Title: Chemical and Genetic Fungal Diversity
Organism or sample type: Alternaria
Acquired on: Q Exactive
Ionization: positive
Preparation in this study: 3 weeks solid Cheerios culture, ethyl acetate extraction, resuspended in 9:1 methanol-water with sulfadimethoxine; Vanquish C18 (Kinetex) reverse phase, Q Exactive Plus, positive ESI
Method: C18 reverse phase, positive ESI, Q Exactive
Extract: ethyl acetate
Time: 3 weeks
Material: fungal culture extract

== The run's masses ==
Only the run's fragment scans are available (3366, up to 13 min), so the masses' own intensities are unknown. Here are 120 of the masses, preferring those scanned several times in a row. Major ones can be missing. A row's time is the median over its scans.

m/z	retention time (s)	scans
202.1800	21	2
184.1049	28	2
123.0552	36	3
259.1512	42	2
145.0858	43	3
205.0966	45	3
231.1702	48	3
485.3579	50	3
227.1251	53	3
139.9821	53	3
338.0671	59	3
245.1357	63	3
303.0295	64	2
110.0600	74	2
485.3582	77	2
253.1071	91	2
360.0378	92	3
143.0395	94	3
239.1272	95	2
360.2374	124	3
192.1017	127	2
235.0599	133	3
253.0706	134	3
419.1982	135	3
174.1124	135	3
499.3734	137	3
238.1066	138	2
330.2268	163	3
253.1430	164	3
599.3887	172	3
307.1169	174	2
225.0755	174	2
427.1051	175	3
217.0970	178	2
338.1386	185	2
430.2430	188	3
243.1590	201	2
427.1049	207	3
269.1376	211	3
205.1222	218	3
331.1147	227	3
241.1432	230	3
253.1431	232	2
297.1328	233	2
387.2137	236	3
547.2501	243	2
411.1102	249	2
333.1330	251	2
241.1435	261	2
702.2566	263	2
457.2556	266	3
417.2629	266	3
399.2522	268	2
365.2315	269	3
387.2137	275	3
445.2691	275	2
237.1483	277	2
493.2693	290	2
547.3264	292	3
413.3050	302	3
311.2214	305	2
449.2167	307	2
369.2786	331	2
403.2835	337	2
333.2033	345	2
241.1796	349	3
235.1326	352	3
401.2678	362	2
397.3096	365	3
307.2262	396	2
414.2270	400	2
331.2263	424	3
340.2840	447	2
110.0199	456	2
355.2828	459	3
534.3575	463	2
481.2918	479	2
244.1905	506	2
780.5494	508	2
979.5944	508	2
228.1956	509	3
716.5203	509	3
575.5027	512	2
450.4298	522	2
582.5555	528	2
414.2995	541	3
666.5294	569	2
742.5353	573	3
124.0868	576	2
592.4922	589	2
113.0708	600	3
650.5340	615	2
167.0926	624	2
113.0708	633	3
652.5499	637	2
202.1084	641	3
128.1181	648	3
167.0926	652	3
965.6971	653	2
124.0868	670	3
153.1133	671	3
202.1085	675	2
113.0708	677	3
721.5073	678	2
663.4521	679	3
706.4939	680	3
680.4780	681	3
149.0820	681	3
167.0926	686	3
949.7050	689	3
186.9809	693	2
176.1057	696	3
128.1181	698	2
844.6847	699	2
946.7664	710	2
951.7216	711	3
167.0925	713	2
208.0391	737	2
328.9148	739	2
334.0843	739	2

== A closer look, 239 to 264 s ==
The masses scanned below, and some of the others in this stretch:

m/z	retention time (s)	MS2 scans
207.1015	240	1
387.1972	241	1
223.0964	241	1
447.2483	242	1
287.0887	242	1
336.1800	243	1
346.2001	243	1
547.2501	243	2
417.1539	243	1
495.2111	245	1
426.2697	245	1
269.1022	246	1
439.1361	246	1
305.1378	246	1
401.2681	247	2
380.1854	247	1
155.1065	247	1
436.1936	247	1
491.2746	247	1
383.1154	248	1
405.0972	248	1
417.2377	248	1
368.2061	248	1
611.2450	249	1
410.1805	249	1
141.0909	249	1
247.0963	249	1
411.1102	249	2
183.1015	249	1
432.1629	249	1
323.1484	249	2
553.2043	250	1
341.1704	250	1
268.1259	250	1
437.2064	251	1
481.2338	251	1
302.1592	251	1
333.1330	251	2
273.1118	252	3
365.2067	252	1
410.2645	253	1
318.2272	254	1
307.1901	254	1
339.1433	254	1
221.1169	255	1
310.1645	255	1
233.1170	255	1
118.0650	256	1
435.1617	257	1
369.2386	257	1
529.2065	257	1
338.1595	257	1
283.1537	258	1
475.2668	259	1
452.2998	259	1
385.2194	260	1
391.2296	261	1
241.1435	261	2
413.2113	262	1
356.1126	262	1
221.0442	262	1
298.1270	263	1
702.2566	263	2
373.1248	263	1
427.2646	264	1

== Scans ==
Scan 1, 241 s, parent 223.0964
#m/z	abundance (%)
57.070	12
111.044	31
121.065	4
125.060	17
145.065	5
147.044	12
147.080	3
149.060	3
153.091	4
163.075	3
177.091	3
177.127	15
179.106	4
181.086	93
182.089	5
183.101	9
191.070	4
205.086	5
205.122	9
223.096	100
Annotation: Ion formula C12H15O4+; adduct and structure open.

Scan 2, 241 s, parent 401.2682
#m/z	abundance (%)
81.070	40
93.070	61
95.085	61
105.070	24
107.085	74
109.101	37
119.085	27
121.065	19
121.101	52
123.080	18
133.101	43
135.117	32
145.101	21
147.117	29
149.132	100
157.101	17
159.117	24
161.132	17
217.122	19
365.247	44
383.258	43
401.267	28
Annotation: Fragment formulas: 149.132 C11H17+, 133.101 C10H13+, 107.085 C8H11+, 95.085 C7H11+, 93.070 C7H9+, 81.070 C6H9+. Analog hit: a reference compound | COC(=O)C1(C)CCC2(C)CCC3(C)C(=C2C1)CC(=O)C1C2(C)CCC(O)C(C)(C)C2CCC13C | [M+H]+ | delta -84.0939 | -C6H12. Ion C25H37O4+, neutral C25H36O4. Treat the relationship as a lead only.

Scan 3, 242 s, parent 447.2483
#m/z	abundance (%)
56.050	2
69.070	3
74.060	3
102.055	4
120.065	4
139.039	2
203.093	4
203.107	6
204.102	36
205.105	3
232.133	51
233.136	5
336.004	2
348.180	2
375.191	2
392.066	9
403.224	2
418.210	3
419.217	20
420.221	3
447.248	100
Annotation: Precursor loses C2H4 to 419.217. Peaks explained: 419.217 C22H31N2O6+, 232.133 C14H18NO2+, 204.102 C12H14NO2+. Ion formula probably C24H35N2O6+.

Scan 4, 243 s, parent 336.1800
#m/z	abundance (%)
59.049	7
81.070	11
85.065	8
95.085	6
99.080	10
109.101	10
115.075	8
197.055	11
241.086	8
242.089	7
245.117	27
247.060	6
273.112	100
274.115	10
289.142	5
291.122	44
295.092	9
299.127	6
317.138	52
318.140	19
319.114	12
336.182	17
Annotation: Assigned product ions: 291.122 C16H19O5+, 273.112 C16H17O4+, 245.117 C15H17O3+, 109.101 C8H13+, 99.080 C6H11O+, 81.070 C6H9+. Ion formula C18H26NO5+; adduct and structure open.

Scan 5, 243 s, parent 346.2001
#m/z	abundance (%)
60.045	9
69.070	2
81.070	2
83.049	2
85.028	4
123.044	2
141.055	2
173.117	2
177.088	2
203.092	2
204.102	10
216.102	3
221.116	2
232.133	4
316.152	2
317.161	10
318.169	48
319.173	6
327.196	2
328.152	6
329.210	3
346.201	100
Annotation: Precursor loses C2H4 to 318.169. Low-mass fragments fit 85.028 C4H5O2+, 81.070 C6H9+, 60.045 C2H6NO+. Formula candidates: C20H28NO4+ 0.39.

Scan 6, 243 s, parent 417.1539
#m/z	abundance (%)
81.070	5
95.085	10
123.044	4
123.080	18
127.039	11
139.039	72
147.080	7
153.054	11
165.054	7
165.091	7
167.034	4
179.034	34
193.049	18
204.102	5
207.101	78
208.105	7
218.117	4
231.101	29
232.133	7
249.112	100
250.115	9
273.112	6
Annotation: Assigned ions: 249.112 C14H17O4+, 207.101 C12H15O3+. Likely formula C22H24O8 ([M+H]+, ion C22H25O8+).

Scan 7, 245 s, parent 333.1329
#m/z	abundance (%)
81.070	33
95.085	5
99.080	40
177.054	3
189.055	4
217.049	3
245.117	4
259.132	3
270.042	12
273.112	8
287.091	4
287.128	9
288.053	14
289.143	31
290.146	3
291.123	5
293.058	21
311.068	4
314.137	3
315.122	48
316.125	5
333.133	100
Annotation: Fragment formulas: 315.122 C18H19O5+, 99.080 C6H11O+, 81.070 C6H9+. Likely formula C18H20O6 ([M+H]+, ion C18H21O6+).
Chance of each structure for C18H20O6 [M+H]+: CCCCCC(=O)c1c(O)cc(O)cc1Cc1cc(O)cc(=O)o1 (0.10); Monocillin III, CC1CC2OC2CCC=CC(=O)Cc2cc(O)cc(O)c2C(=O)O1 (0.07); CC(=O)CCCCCc1cc(=O)c2c(CC(=O)O)cc(O)cc2o1 (in silico) (0.05); apralactone A, CC1CCCC=CC2(O)CC(=O)c3c(cc(O)cc3O2)CC(=O)O1 (0.05); not listed (0.73)

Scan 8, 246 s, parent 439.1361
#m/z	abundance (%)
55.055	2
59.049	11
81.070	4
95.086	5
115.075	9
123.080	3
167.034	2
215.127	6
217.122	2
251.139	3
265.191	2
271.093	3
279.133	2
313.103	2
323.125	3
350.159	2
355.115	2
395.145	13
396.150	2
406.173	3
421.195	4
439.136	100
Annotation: Appears at about the same time as scan 6, and together they fit one molecule, C22H24O8, as [M+H]+ there and [M+Na]+ here. The ion is then C22H24NaO8+.

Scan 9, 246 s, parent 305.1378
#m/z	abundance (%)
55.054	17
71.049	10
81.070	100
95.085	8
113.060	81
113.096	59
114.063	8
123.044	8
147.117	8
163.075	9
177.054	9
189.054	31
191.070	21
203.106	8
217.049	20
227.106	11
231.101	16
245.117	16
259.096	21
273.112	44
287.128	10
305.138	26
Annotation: Peaks explained: 113.060 C6H9O2+, 81.070 C6H9+. Ion formula C17H21O5+; adduct and structure open.

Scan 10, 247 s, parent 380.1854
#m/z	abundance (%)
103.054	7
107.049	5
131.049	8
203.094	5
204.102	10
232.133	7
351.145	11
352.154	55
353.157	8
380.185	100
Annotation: Precursor loses C2H4 to 352.154. Formula candidates: C23H26NO4+ 0.86. If C23H26NO4+: assigned product ions: 352.154 C21H22NO4+, 232.133 C14H18NO2+, 204.102 C12H14NO2+, 131.049 C9H7O+, 107.049 C7H7O+, 103.054 C8H7+.

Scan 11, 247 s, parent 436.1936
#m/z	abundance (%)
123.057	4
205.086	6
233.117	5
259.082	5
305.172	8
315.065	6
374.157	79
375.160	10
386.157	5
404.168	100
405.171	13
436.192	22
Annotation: Precursor loses CH4O to 404.168. Assigned product ions: 404.168 C19H27NNaO7+, 374.157 C18H25NNaO6+, 305.172 C16H26NaO4+, 205.086 C12H13O3+. Ion formula probably C20H31NNaO8+.

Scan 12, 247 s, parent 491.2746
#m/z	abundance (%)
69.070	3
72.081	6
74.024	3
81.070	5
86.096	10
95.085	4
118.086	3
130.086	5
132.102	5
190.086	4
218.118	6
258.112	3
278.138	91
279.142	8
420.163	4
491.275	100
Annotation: Peaks explained: 278.138 C15H20NO4+, 218.118 C13H16NO2+, 132.102 C6H14NO2+, 130.086 C6H12NO2+, 86.096 C5H12N+, 72.081 C4H10N+. Ion formula probably C26H39N2O7+.

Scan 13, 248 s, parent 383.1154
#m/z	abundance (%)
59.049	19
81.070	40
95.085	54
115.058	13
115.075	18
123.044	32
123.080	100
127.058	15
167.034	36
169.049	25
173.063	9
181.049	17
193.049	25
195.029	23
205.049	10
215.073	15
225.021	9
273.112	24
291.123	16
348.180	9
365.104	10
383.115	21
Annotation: Fragment formulas: 123.080 C8H11O+, 95.085 C7H11+, 81.070 C6H9+. Likely formula C18H22O7S ([M+H]+, ion C18H23O7S+).
Chance of each structure for C18H22O7S [M+H]+: CC1CCCC(SCC(=O)O)CC(=O)c2c(O)cc(O)cc2CC(=O)O1 (in silico) (0.20); not listed (0.80)

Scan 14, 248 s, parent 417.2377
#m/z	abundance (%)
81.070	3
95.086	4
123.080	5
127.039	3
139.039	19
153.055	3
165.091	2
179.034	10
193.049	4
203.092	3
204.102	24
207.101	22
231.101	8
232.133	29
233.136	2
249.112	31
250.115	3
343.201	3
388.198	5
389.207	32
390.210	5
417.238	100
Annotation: Peaks explained: 389.207 C21H29N2O5+, 249.112 C14H17O4+, 232.133 C14H18NO2+, 204.102 C12H14NO2+. Ion formula probably C23H33N2O5+.

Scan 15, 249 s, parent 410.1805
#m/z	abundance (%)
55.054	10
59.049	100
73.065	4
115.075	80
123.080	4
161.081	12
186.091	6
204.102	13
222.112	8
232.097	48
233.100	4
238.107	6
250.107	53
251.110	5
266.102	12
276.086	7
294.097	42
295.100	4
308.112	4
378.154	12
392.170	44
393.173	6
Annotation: Assigned product ions: 250.107 C13H16NO4+, 232.097 C13H14NO3+, 115.075 C6H11O2+, 59.049 C3H7O+. Ion formula C20H28NO8+; adduct and structure open. Likely class: Carboxylic acids and derivatives.

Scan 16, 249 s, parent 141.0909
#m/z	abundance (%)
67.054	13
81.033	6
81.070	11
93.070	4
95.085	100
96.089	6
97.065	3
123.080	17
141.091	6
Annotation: Assigned ions: 123.080 C8H11O+, 95.085 C7H11+, 67.054 C5H7+. Ion formula C8H13O2+; adduct and structure open.

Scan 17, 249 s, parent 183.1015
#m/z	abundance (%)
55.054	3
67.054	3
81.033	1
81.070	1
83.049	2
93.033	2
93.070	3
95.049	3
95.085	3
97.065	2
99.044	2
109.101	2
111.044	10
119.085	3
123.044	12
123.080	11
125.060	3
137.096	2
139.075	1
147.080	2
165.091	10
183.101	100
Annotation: Fragments: 123.080 C8H11O+, 123.044 C7H7O2+, 111.044 C6H7O2+. Ion formula C10H15O3+; adduct and structure open.

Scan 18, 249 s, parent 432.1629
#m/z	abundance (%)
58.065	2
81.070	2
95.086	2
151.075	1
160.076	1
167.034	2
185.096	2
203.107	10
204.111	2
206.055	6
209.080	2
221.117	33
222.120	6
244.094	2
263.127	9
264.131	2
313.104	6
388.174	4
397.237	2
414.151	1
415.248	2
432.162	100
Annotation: Precursor loses CO2 to 388.174. Low-mass fragments fit 95.086 C7H11+, 81.070 C6H9+.

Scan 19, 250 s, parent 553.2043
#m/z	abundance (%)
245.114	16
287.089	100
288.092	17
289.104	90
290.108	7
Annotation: Assigned product ions: 289.104 C14H18NaO5+, 287.089 C14H16NaO5+, 245.114 C13H18NaO3+. Likely formula C28H34O10 ([M+Na]+, ion C28H34NaO10+).

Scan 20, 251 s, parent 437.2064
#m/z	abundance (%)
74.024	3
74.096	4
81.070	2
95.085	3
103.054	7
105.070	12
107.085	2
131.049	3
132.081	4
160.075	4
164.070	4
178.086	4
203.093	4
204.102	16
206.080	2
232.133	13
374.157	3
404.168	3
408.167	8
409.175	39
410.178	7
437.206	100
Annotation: Precursor loses C2H4 to 409.175. Assigned product ions: 409.175 C23H25N2O5+, 232.133 C14H18NO2+, 204.102 C12H14NO2+. Ion formula probably C25H29N2O5+.

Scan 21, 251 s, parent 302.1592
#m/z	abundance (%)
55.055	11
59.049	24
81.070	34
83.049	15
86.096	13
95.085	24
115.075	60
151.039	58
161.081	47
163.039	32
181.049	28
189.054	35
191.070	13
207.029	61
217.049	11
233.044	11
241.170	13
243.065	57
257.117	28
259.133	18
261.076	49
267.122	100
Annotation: Precursor loses H2O + NH3 to 267.122. Ion formula probably C14H24NO6+.

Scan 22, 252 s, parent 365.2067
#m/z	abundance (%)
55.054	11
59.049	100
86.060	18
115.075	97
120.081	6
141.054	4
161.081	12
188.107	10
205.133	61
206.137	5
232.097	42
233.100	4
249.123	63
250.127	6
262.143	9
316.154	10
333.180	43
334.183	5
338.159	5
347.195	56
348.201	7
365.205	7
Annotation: Assigned product ions: 115.075 C6H11O2+, 59.049 C3H7O+. Ion formula probably C19H29N2O5+.

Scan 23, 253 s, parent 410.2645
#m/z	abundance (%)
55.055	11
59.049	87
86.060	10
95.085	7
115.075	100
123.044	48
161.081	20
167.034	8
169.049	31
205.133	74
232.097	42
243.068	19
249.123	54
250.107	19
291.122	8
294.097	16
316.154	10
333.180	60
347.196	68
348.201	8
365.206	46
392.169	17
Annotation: Precursor loses C2H7N to 365.206. Peaks explained: 205.133 C12H17N2O+, 115.075 C6H11O2+, 59.049 C3H7O+. Ion formula probably C21H36N3O5+.

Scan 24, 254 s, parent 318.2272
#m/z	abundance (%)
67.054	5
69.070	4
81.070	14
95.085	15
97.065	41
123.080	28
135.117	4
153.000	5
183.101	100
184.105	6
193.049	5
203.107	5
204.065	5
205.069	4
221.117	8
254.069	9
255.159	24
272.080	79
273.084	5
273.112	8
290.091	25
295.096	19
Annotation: Ion formula C16H32NO5+; adduct and structure open. This scan alone may not settle the call. Some main peaks are unassigned, so the spectrum may be mixed.

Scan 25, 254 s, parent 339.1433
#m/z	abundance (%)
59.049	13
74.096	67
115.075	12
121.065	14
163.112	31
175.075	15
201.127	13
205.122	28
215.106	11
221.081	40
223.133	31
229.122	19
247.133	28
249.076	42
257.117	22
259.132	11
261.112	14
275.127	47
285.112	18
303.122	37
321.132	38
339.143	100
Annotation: Precursor loses H2O to 321.132, 2 H2O to 303.122, CH2O2 + H2O to 275.127, C6H8O6 to 163.112. Fragments: 275.127 C16H19O4+, 249.076 C13H13O5+. Likely formula C17H22O7 ([M+H]+, ion C17H23O7+).

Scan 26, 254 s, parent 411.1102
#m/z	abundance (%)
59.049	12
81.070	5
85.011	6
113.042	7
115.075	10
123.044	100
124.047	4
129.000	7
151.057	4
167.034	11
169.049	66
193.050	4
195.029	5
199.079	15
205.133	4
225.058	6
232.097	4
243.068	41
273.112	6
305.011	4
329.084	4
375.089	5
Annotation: Fragments: 243.068 C11H15O4S+, 199.079 C10H15O2S+, 169.049 C8H9O4+, 167.034 C8H7O4+, 123.044 C7H7O2+, 59.049 C3H7O+. Likely formula C19H22O8S ([M+H]+, ion C19H23O8S+).
Chance of each structure for C19H22O8S [M+H]+: Cyclothiocurvularin A, CC1CCCC2SCC(O)(C(=O)O)C2C(=O)c2c(O)cc(O)cc2CC(=O)O1 (0.31); not listed (0.69)

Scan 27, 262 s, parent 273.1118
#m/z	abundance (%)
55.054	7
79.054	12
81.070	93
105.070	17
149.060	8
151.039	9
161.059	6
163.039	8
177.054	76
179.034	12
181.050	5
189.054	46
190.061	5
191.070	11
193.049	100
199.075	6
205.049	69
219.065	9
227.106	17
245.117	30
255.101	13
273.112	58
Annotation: Peaks explained: 193.049 C10H9O4+, 81.070 C6H9+. Ion formula C16H17O4+; adduct and structure open.

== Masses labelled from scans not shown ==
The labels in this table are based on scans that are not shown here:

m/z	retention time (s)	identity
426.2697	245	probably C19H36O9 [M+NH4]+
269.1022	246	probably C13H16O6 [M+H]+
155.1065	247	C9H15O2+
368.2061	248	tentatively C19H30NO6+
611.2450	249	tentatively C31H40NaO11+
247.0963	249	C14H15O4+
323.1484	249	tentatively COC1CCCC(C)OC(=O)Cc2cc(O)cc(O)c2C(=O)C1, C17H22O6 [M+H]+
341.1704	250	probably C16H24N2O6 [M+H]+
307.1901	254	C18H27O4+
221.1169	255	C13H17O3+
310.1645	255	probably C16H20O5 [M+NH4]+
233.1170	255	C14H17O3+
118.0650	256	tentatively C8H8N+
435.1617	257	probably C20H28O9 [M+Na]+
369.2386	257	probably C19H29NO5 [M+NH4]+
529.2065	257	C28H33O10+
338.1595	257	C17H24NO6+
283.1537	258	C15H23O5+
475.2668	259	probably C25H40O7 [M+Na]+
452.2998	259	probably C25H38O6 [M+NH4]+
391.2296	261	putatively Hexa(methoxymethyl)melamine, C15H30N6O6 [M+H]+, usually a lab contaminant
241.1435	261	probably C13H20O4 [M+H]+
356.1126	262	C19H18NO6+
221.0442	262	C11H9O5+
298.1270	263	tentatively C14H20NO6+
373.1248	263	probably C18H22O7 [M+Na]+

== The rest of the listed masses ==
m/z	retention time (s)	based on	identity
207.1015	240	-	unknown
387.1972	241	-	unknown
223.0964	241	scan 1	C12H15O4+
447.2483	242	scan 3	tentatively C24H35N2O6+
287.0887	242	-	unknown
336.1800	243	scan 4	C18H26NO5+
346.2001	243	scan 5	unknown
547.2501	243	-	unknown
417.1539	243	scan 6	probably C22H24O8 [M+H]+
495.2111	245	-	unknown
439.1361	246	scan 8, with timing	probably [M+Na]+ of the molecule that gives 417.1539 (C22H24O8)
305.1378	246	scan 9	C17H21O5+
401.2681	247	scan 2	probably C25H36O4 [M+H]+
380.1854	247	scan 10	unknown
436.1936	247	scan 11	tentatively C20H31NNaO8+
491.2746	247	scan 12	tentatively C26H39N2O7+
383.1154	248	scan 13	probably C18H22O7S [M+H]+
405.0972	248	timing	probably [M+Na]+ of the molecule that gives 383.1154 (C18H22O7S)
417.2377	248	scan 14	tentatively C23H33N2O5+
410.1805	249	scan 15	C20H28NO8+
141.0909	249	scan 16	C8H13O2+
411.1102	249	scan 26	probably C19H22O8S [M+H]+
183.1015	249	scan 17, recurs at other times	C10H15O3+ (perhaps background, or a peak's tail)
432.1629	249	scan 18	unknown
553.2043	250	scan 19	probably C28H34O10 [M+Na]+
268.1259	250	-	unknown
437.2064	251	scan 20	tentatively C25H29N2O5+
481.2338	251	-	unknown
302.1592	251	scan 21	tentatively C14H24NO6+
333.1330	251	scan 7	probably C18H20O6 [M+H]+
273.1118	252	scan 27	C16H17O4+
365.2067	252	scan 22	tentatively C19H29N2O5+
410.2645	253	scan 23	tentatively C21H36N3O5+
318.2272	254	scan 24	probably C16H32NO5+ (the spectrum may be mixed)
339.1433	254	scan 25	probably C17H22O7 [M+H]+
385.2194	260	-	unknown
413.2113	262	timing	probably [M+Na]+ of the molecule that gives 391.2296 (putatively Hexa(methoxymethyl)melamine), usually a lab contaminant
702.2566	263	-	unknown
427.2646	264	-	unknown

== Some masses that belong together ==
- At 243 s, 2 masses probably come from one molecule, C22H24O8: 417.1539 [M+H]+ and 439.1361 [M+Na]+.
- At 248 s, 2 masses probably come from one molecule, C18H22O7S: 383.1154 [M+H]+ and 405.0972 [M+Na]+.
- At 261 s, 2 masses probably come from one molecule, putatively Hexa(methoxymethyl)melamine (C15H30N6O6), usually a lab contaminant: 391.2296 [M+H]+ and 413.2113 [M+Na]+.